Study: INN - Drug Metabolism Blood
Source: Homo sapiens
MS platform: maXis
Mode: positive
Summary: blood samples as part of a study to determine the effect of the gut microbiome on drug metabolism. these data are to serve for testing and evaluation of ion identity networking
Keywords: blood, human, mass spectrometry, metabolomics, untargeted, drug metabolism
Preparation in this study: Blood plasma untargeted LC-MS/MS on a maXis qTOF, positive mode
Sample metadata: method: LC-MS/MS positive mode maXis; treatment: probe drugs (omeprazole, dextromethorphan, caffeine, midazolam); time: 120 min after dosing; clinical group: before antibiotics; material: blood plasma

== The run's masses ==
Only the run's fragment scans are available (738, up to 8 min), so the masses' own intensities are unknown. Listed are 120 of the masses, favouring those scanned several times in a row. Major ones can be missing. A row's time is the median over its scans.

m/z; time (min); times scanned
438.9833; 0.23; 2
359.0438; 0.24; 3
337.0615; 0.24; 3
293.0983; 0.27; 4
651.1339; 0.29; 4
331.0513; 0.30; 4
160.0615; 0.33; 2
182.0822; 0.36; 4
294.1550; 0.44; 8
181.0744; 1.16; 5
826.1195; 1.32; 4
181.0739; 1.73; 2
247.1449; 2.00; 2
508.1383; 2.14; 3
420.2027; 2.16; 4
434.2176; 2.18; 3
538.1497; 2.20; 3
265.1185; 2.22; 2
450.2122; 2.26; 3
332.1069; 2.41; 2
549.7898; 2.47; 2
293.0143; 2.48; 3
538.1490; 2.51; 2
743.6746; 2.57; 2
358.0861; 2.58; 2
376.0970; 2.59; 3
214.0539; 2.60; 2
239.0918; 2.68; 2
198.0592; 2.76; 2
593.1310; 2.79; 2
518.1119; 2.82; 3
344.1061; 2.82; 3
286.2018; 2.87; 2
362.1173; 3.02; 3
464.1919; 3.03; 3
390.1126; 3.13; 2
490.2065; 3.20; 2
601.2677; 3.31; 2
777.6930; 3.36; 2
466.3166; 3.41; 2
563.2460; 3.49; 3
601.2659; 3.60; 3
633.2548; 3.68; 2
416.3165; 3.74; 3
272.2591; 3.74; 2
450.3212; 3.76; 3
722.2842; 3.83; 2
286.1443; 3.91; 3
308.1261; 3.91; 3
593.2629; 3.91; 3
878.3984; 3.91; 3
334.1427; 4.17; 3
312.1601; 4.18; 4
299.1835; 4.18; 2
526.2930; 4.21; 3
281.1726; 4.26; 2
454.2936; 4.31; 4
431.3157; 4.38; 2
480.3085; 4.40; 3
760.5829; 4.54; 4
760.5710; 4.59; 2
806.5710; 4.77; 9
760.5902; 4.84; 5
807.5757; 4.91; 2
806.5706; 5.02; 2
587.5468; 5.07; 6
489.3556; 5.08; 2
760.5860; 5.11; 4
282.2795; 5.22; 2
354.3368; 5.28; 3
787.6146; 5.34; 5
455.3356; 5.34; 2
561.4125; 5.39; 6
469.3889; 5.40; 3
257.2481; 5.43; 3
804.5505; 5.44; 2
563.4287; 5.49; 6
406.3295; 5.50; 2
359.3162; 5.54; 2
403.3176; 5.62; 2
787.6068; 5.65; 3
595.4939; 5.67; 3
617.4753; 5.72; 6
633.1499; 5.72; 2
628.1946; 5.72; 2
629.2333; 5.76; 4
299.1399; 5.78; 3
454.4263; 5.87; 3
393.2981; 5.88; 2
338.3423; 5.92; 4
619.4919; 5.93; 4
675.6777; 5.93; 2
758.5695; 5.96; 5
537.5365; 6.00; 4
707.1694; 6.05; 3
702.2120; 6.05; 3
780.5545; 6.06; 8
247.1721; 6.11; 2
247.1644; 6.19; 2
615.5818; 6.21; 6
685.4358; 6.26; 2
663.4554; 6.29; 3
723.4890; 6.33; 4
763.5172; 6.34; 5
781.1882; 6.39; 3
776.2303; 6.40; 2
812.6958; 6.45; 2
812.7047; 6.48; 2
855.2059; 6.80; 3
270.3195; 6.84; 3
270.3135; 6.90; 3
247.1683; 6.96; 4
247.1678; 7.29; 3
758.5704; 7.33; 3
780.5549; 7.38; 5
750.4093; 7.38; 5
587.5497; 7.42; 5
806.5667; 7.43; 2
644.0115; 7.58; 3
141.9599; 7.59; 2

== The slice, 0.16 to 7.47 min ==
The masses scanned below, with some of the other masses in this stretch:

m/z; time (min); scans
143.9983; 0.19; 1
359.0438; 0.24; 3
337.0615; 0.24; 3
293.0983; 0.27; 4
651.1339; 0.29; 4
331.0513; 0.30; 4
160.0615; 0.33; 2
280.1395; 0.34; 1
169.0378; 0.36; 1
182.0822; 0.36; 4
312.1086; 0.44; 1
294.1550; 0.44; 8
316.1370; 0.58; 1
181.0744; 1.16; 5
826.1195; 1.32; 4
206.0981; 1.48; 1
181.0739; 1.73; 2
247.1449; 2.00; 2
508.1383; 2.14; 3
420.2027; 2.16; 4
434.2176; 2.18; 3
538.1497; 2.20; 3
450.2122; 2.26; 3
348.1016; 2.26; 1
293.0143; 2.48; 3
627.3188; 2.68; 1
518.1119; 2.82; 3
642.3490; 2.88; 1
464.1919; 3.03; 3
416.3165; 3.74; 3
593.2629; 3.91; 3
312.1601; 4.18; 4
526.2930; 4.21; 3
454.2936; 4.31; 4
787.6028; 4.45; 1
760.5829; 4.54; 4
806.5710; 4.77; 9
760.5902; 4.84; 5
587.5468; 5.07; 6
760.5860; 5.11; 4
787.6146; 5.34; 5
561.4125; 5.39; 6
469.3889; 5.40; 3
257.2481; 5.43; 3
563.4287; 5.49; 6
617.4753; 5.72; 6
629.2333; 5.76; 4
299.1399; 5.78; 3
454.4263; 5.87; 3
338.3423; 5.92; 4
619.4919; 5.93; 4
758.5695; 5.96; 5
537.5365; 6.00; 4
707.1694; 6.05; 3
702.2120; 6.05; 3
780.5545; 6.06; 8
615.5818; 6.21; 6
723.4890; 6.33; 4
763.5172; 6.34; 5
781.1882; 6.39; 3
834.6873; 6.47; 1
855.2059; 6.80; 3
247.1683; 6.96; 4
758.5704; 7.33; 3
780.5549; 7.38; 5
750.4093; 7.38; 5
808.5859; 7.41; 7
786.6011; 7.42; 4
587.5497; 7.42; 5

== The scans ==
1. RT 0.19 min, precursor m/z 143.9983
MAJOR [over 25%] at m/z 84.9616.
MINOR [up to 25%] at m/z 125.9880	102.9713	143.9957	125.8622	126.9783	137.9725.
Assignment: Reads as inorganic or metal-containing ion. Estimated probability 0.80.

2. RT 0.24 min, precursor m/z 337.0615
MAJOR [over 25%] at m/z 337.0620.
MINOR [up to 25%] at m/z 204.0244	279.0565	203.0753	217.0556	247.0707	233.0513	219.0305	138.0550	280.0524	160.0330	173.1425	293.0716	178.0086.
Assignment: Neutral losses: CO2 to 293.0716. Formula candidates: C15H11F2N2O5+ 0.67; C13H13N4O5S+ 0.22. Top candidate: [M+H]+ of C15H10F2N2O5. If C15H11F2N2O5+: peaks explained: 293.0716 C14H11F2N2O3+, 279.0565 C13H9F2N2O3+, 233.0513 C12H7F2N2O+, 219.0305 C11H7O5+. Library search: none.

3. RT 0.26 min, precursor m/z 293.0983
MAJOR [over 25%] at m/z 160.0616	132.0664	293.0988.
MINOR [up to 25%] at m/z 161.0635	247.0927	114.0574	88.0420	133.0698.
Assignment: C10H16N2O8, seen as [M+H]+. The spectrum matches EDTA, O=C(O)CN(CCN(CC(=O)O)CC(=O)O)CC(=O)O (MSI level 2). Isomers are not excluded.
Peak formulas, by exact mass: 132.0664 C5H10NO3+ | 160.0616 C6H10NO4+ from *CCN(CC(=O)O)CC(=O)O | 247.0927 C9H15N2O6+ (loss of CH2O2) | 293.0988 C10H17N2O8+ (precursor)

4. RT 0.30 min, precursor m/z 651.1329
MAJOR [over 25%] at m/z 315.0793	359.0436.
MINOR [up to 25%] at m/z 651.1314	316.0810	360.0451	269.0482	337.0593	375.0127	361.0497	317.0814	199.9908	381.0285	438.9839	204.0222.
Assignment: Formula candidates: C32H27O15+ 0.39. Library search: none.

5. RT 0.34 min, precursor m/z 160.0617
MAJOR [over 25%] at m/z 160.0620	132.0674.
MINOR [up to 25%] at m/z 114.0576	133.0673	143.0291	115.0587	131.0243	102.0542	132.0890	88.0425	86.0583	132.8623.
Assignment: Likely formula C6H9NO4 ([M+H]+, ion C6H10NO4+). A better scan would help confirm this. Estimated probability 0.84.
Candidates for C6H9NO4 [M+H]+, with the chance of each: 6,8-dioxa-3-azabicyclo[3.2.1]octane-5-carboxylic acid, O=C(O)C12CNCC(CO1)O2 (22%) | none of these (78%)
Peak formulas, by exact mass: 102.0542 C4H8NO2+ (loss of C2H2O2) | 132.0674 C5H10NO3+ (loss of CO) | 160.0620 C6H10NO4+ (precursor)

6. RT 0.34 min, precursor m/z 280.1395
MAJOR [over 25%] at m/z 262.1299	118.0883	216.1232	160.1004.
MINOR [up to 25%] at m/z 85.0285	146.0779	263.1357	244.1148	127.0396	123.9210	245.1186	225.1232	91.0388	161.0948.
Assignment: Best ion formula, uncertain: C11H22NO7+. Estimated probability 0.55.
Candidates for C11H21NO7 [M+H]+, with the chance of each: N-(1-deoxy-fructopyranos-1-yl)-valine betaine, CC(C)C(NCC1(O)OCC(O)C(O)C1O)C(=O)O (9%) | O=CC(NCCCCC(=O)O)C(O)C(O)C(O)CO (4%) | N-(1-Deoxy-1-fructosyl)valine, CC(C)C(NCC1(O)OC(CO)C(O)C1O)C(=O)O (3%) | none of these (84%)
Peak formulas, by exact mass: 85.0285 C4H5O2+ | 91.0388 C3H7O3+ | 118.0883 C5H12NO2+ | 127.0396 C6H7O3+ | 216.1232 C10H18NO4+ (loss of CH2O2 + H2O) | 262.1299 C11H20NO6+ (loss of H2O)

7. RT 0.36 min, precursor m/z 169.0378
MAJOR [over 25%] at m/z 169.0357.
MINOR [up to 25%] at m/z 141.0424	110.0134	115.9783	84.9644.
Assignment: Likely Uric acid, O=c1[nH]c(=O)c2[nH]c(O)nc2[nH]1 (C5H4N4O3, [M+H]+). A better scan would help confirm this. Estimated probability 0.71.
Candidates for C5H4N4O3 [M+H]+, with the chance of each: Uric acid, O=c1[nH]c(=O)c2[nH]c(O)nc2[nH]1 (71%) | 2,4-dihydro-1H-pyrazolo[4,3-d]pyrimidine-3,5,7-trione, O=c1[nH]c(=O)c2[nH][nH]c(=O)c2[nH]1 (3%) | none of these (26%)
Peak formulas, by exact mass: 141.0424 C4H5N4O2+ (loss of CO) | 169.0357 C5H5N4O3+ (precursor)

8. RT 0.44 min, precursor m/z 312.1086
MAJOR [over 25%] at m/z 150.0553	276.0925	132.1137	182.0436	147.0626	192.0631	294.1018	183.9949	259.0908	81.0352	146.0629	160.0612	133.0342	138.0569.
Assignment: Neutral losses: C6H10O5 to 150.0553. Fragments with one fitting formula: 132.1137 C5H14N3O+. Formula: undetermined. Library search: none.

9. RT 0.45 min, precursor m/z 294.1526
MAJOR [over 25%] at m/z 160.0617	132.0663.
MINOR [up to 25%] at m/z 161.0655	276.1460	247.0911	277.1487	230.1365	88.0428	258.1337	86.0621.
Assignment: Likely formula C12H23NO7 ([M+H]+, ion C12H24NO7+). Estimated probability 0.77.
Peak formulas, by exact mass: 132.0663 C5H10NO3+ | 160.0617 C6H10NO4+ | 276.1460 C12H22NO6+ (loss of H2O)

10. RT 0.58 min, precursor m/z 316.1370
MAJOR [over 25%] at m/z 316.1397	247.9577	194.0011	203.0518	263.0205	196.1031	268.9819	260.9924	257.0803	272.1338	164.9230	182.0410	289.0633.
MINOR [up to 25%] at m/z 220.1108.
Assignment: Best ion formula, uncertain: C12H23NNaO7+. A better scan would help confirm this.

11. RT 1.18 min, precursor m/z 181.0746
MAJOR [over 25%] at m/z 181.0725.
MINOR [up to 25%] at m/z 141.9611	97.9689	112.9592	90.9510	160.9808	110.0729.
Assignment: Reads as inorganic or metal-containing ion. A better scan would help confirm this. Estimated probability 0.62.

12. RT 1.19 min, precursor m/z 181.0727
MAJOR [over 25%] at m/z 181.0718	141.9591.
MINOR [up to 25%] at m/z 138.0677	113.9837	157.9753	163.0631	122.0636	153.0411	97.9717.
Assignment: Best ion formula, uncertain: C7H9N4O2+.

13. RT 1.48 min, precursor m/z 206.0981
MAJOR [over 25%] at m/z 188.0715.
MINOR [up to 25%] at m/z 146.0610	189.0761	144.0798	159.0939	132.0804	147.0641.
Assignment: Likely Tryptophan, NC(Cc1c[nH]c2ccccc12)C(=O)O (C11H12N2O2, [M+H]+). Estimated probability 0.76. Likely class: Indoles and derivatives. The selected precursor is its M+1 isotope peak.

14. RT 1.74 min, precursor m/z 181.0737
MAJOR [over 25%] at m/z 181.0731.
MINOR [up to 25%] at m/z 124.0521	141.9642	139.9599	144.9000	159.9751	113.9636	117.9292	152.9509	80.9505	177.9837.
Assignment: Best ion formula, uncertain: C7H9N4O2+. A better scan would help confirm this.

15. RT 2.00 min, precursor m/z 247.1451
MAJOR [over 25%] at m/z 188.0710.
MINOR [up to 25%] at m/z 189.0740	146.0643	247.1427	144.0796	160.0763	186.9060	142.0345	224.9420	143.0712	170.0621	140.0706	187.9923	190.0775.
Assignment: Composition C14H19N2O2+; not identified further. A better scan would help confirm this. Estimated probability 0.98.
Peak formulas, by exact mass: 144.0796 C10H10N+ | 160.0763 C10H10NO+ (loss of C4H9NO) | 188.0710 C11H10NO2+ (loss of C3H9N) | 247.1427 C14H19N2O2+ (precursor)

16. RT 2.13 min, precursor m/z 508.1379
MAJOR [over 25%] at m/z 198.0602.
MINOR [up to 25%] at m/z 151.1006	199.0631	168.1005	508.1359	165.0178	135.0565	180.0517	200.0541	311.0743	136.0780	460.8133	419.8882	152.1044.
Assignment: Best ion formula, uncertain: C22H26N3O9S+. Estimated probability 0.54.
Candidates for C22H25N3O9S [M+H]+, with the chance of each: COc1c(C)cnc(CS(=O)c2nc3ccc(OC4OC(C(=O)O)C(O)C(O)C4O)cc3[nH]2)c1C (in silico) (14%) | none of these (86%)
Peak formulas, by exact mass: 135.0565 C7H7N2O+ | 165.0178 C8H5O4+ | 168.1005 C4H14N3O4+ | 180.0517 C5H10NO6+ | 508.1359 C22H26N3O9S+ (precursor)

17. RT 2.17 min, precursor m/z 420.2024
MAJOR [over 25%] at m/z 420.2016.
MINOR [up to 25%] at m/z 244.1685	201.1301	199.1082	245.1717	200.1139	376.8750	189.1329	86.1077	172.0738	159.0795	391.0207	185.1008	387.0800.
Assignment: Best ion formula, uncertain: C22H30NO7+. A better scan would help confirm this. Estimated probability 0.72.
Candidates for C22H29NO7 [M+H]+, with the chance of each: O=C(O)C1OC(Oc2ccc3c(c2)C24CCCCC2C(C3)NCC4)C(O)C(O)C1O (27%) | O=C(O)C1OC(Oc2ccc3c(c2)C24CCNC(CC2)CC4CC3)C(O)C(O)C1O (5%) | none of these (68%)
Peak formulas, by exact mass: 159.0795 C11H11O+ | 201.1301 C14H17O+ | 244.1685 C16H22NO+ | 420.2016 C22H30NO7+ (precursor)

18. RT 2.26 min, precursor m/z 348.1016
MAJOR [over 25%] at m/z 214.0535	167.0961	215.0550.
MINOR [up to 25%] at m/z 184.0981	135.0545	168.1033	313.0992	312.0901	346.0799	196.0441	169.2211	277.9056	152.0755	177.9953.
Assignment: Likely formula C16H17N3O4S ([M+H]+, ion C16H18N3O4S+). Estimated probability 0.72.
Candidates for C16H17N3O4S [M+H]+, with the chance of each: COc1c(CO)cnc(CS(=O)c2nc3ccc(O)cc3[nH]2)c1C (in silico) (14%) | COc1cnc(CS(=O)c2nc3ccccc3n2O)c(C)c1OC (3%) | none of these (83%)
Peak formulas, by exact mass: 135.0545 C7H7N2O+ | 168.1033 C9H14NO2+ | 184.0981 C9H14NO3+ | 196.0441 C9H10NO2S+ | 214.0535 C9H12NO3S+

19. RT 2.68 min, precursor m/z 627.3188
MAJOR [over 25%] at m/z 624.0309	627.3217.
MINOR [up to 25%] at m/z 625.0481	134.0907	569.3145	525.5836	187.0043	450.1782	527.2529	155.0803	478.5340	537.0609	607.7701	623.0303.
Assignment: Best ion formula, uncertain: C31H43N6O8+. This spectrum alone may not be enough to confirm it.

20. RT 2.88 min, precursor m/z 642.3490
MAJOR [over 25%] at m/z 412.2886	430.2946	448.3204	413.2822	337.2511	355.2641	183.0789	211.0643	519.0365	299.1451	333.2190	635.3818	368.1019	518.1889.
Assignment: Best ion formula, uncertain: C32H52NO12+. Estimated probability 0.55.
Candidates for C32H51NO12 [M+H]+, with the chance of each: CC(CCC(=O)NCC(=O)O)C1CCC2C3C(O)CC4CC(OC5OC(C(=O)O)C(O)C(O)C5O)CCC4(C)C3CC(O)C12C (15%) | CC(CCC(=O)NCC(=O)O)C1CCC2C3CCC4CC(OC5OC(C(=O)O)C(O)C(O)C5O)CC(O)C4(C)C3CC(O)C12C (6%) | none of these (79%)
Peak formulas, by exact mass: 299.1451 C22H19O+ | 333.2190 C24H29O+ | 337.2511 C24H33O+ | 355.2641 C24H35O2+ | 368.1019 C16H18NO9+ | 413.2822 C30H37O+ | 430.2946 C26H40NO4+ | 448.3204 C30H42NO2+

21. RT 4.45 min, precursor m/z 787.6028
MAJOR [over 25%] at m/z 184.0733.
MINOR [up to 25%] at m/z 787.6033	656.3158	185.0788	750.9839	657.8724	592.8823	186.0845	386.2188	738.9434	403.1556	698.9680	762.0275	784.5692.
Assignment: Best ion formula, uncertain: C44H85NO8P+. The selected precursor is its M+1 isotope peak. Estimated probability 0.83.

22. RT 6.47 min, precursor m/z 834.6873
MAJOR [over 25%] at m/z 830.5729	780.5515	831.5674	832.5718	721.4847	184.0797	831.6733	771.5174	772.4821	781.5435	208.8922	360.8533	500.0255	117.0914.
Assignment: Best ion formula, uncertain: C48H93NNaO8+. Another ion of the same compound would help confirm this. Much of the strong signal is not assigned to this ion.

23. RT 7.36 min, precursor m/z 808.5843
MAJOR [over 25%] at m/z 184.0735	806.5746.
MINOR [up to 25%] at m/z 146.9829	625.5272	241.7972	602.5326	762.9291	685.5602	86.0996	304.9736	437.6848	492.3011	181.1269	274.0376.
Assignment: Composition C44H84NNaO8P+; not identified further. Estimated probability 0.93. Likely class: Glycerophospholipids. Another ion of the same compound would help confirm this.

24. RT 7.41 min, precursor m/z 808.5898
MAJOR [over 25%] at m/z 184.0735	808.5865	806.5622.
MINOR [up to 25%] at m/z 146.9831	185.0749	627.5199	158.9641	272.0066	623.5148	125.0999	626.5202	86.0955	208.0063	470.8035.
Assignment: Composition C44H84NNaO8P+; not identified further. Another ion of the same compound would help confirm this. Estimated probability 0.91.
Peak formulas, by exact mass: 86.0955 C5H12N+ | 808.5865 C44H84NNaO8P+ (precursor)

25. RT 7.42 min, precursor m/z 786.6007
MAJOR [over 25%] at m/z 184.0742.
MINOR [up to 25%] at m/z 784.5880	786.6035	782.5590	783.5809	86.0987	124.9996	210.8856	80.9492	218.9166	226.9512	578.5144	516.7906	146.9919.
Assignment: [M+H]+ of PC 36:2, C44H84NO8P (rule-based lipid annotation). Only the total of carbons and double bonds is known.

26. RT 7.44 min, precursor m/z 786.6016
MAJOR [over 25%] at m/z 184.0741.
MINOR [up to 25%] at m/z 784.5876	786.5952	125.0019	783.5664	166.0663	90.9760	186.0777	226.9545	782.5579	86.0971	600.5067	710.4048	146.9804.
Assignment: phosphatidylcholine; PC 36:2; C44H84NO8P; [M+H]+. Sum composition; the individual chains are not resolved.
Peak formulas, by exact mass: 125.0019 C2H6O4P+ | 166.0663 C12H8N+ | 184.0741 C5H15NO4P+ | 786.5952 C44H85NO8P+ (precursor)

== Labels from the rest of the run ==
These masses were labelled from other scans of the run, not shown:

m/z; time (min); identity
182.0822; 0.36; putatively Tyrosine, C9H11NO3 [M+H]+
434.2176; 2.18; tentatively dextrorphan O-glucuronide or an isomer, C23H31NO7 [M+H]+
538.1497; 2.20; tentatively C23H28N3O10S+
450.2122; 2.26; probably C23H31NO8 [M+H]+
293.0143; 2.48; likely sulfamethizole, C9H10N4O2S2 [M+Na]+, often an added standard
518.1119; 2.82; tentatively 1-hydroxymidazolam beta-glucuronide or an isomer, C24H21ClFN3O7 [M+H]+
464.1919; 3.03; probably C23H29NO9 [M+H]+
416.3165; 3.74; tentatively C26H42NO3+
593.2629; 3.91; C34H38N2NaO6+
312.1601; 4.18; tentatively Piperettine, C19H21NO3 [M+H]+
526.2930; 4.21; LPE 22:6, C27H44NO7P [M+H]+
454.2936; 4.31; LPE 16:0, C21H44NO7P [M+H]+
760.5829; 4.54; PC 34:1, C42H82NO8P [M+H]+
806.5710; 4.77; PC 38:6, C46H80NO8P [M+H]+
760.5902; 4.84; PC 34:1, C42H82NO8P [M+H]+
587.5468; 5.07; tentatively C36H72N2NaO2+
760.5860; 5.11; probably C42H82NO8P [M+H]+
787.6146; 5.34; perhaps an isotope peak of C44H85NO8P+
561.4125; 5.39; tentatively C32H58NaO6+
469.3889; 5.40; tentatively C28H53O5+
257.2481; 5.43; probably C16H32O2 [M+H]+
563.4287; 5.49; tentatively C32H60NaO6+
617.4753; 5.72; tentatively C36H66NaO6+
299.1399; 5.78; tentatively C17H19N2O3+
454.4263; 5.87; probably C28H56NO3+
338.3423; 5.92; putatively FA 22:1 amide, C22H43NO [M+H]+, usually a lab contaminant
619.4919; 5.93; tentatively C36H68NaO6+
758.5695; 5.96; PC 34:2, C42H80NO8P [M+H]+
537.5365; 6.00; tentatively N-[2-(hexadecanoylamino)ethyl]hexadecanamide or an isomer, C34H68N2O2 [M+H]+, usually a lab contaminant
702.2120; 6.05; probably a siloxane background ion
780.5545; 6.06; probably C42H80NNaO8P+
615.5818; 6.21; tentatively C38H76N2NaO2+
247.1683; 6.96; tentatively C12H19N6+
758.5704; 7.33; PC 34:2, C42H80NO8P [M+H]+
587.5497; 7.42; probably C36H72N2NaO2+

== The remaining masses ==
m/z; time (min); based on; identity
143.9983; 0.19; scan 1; probably an inorganic or metal-containing ion
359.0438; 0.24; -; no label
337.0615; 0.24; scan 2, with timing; probably [M+2Na-H]+ of the molecule that gives 293.0983 (putatively EDTA), usually a lab contaminant
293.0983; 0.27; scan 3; putatively EDTA, C10H16N2O8 [M+H]+, usually a lab contaminant
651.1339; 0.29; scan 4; no label
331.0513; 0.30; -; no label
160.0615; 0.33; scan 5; probably C6H9NO4 [M+H]+
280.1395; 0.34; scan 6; tentatively C11H22NO7+
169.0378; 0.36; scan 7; likely Uric acid, C5H4N4O3 [M+H]+
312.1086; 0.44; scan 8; no label
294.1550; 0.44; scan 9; probably C12H23NO7 [M+H]+
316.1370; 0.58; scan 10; tentatively C12H23NNaO7+
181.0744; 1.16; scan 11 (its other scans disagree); probably an inorganic or metal-containing ion
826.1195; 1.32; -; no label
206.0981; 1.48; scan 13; perhaps an isotope peak of C11H13N2O2+
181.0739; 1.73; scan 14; tentatively C7H9N4O2+
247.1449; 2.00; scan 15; probably C14H19N2O2+
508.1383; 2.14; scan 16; tentatively C22H26N3O9S+
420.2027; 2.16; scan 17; tentatively C22H30NO7+
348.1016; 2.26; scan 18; probably C16H17N3O4S [M+H]+
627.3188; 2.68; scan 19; tentatively C31H43N6O8+
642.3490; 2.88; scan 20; tentatively C32H52NO12+
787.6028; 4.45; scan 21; perhaps an isotope peak of C44H85NO8P+
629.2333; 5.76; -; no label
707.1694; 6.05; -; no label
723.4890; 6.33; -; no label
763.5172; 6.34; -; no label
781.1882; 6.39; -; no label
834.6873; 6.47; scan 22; tentatively C48H93NNaO8+ (the spectrum may be mixed)
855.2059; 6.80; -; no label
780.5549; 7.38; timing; probably [M+Na]+ of the molecule that gives 758.5704 (PC 34:2)
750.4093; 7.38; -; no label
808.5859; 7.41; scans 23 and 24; probably C44H84NNaO8P+
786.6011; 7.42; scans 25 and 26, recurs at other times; PC 36:2, C44H84NO8P [M+H]+ (perhaps background, or a peak's tail)

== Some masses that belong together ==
- At 0.27 min, 2 masses probably come from one molecule, putatively EDTA (C10H16N2O8), usually a lab contaminant: 293.0983 [M+H]+ and 337.0615 [M+2Na-H]+.
- At 7.33 min, 2 masses probably come from one molecule, PC 34:2 (C42H80NO8P): 758.5704 [M+H]+ and 780.5549 [M+Na]+.